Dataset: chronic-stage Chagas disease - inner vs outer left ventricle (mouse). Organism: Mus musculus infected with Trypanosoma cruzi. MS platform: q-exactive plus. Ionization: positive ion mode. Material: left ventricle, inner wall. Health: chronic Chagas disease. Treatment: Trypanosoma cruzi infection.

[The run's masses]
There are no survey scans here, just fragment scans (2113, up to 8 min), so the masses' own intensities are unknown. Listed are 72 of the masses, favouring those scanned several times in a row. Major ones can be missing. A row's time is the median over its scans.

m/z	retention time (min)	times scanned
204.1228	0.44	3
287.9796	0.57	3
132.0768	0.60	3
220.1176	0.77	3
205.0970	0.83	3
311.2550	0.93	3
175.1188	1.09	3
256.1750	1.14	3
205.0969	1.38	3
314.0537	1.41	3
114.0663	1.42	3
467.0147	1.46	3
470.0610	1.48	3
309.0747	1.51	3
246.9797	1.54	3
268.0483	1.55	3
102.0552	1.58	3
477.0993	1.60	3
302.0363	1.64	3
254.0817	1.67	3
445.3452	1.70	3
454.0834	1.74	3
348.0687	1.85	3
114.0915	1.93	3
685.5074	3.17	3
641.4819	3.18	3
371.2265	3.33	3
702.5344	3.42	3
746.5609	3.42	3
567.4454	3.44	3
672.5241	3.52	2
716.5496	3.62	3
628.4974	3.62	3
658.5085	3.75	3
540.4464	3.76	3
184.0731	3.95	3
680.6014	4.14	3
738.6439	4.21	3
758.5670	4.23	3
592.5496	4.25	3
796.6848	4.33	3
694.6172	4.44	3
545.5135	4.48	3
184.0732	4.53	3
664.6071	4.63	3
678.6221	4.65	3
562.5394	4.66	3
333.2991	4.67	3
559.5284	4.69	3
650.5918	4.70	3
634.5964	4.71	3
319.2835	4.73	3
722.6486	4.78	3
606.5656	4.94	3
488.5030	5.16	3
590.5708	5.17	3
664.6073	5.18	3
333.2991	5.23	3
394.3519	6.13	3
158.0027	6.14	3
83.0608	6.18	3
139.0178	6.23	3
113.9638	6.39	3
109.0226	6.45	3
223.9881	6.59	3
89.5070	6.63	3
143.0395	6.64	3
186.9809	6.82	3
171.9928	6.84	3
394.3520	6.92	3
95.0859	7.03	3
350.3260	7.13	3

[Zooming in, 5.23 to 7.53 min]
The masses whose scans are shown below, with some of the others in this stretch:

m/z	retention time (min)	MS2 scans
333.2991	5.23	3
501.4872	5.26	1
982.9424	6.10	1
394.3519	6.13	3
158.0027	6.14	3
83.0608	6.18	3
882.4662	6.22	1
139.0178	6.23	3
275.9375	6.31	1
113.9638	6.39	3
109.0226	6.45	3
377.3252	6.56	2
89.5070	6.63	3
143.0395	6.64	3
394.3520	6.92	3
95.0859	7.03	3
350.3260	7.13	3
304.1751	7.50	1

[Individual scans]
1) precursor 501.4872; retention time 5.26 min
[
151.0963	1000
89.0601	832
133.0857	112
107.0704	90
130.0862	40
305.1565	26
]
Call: Tentative composition C31H65O4+. Estimated probability 0.88. Likely class: Organooxygen compounds.
Fragment ions:
- m/z 151.0963 C6H15O4+
- m/z 107.0704 C4H11O3+

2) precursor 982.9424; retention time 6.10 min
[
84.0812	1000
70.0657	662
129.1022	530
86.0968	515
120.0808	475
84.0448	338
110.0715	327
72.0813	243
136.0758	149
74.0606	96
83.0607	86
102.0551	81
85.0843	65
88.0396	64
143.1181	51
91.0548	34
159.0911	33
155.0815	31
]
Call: Low-mass fragments fit 143.1181 C7H15N2O+, 136.0758 C8H10NO+, 120.0808 C8H10N+, 110.0715 C5H8N3+, 102.0551 C4H8NO2+, 88.0396 C3H6NO2+, 86.0968 C5H12N+, 84.0812 C5H10N+, 84.0448 C4H6NO+, 83.0607 C4H7N2+, 74.0606 C3H8NO+, 72.0813 C4H10N+, 70.0657 C4H8N+. Often a marker: 120.0808 (phenylalanine immonium), 110.0715 (histidine immonium), 86.0968 (leucine or isoleucine immonium); isomers are possible.

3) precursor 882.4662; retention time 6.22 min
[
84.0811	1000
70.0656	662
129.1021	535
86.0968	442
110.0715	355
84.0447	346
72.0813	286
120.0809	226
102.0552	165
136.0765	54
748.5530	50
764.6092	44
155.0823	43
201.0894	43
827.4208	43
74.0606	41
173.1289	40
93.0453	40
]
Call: Low-mass fragments fit 136.0765 C8H10NO+, 120.0809 C8H10N+, 110.0715 C5H8N3+, 102.0552 C4H8NO2+, 86.0968 C5H12N+, 84.0811 C5H10N+, 84.0447 C4H6NO+, 72.0813 C4H10N+, 70.0656 C4H8N+. Often a marker: 120.0809 (phenylalanine immonium), 110.0715 (histidine immonium), 86.0968 (leucine or isoleucine immonium); isomers are possible.

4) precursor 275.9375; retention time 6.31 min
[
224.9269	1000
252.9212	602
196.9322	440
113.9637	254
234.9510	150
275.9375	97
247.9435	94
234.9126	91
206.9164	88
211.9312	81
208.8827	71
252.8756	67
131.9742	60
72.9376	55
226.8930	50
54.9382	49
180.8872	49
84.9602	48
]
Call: Tentative composition C10H5Cl3NO2+.

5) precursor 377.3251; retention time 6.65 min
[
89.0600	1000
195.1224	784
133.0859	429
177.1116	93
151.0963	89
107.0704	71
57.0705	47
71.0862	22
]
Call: [M+H]+ of C21H44O5; a weak lead is 2-[2-[2-(2-tridecoxyethoxy)ethoxy]ethoxy]ethanol, CCCCCCCCCCCCCOCCOCCOCCOCCO or something close to it. Estimated probability 0.51. Likely class: Organooxygen compounds.
Fragment ions:
- m/z 195.1224 C8H19O5+
- m/z 151.0963 C6H15O4+
- m/z 107.0704 C4H11O3+
- m/z 57.0705 C4H9+
Candidates for C21H44O5 [M+H]+, with the chance of each:
- 2-[2-[2-(2-tridecoxyethoxy)ethoxy]ethoxy]ethanol, CCCCCCCCCCCCCOCCOCCOCCOCCO, p=36%
- not listed, p=64%

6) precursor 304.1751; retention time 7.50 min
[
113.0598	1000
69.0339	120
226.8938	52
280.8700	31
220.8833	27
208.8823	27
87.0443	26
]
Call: [M+NH4]+ of C14H22O6; a weak lead is C=C(C)C(=O)OCCOCCOCCOC(=O)C(=C)C or something close to it. Estimated probability 0.52.
Fragment ions:
- m/z 113.0598 C6H9O2+
- m/z 69.0339 C4H5O+
Candidates for C14H22O6 [M+NH4]+, with the chance of each:
- C=C(C)C(=O)OCCOCCOCCOC(=O)C(=C)C, p=43%
- not listed, p=57%

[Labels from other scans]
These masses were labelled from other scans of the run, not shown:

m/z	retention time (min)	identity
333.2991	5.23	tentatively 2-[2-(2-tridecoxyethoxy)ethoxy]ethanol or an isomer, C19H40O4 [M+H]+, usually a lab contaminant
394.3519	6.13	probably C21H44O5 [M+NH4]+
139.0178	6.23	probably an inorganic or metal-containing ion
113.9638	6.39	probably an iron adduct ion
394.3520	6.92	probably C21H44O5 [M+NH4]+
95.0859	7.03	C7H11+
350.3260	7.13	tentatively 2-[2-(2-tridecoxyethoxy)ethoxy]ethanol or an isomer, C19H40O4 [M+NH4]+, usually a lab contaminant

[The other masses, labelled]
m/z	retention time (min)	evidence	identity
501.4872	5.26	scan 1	tentatively C31H65O4+
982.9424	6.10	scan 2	unknown
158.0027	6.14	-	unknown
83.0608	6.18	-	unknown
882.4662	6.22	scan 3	unknown
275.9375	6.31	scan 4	tentatively C10H5Cl3NO2+
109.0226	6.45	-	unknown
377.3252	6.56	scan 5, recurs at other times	tentatively 2-[2-[2-(2-tridecoxyethoxy)ethoxy]ethoxy]ethanol or an isomer, C21H44O5 [M+H]+, usually a lab contaminant (perhaps background, or a peak's tail)
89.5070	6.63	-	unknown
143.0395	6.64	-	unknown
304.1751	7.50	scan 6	tentatively C=C(C)C(=O)OCCOCCOCCOC(=O)C(=C)C or an isomer, C14H22O6 [M+NH4]+, usually a lab contaminant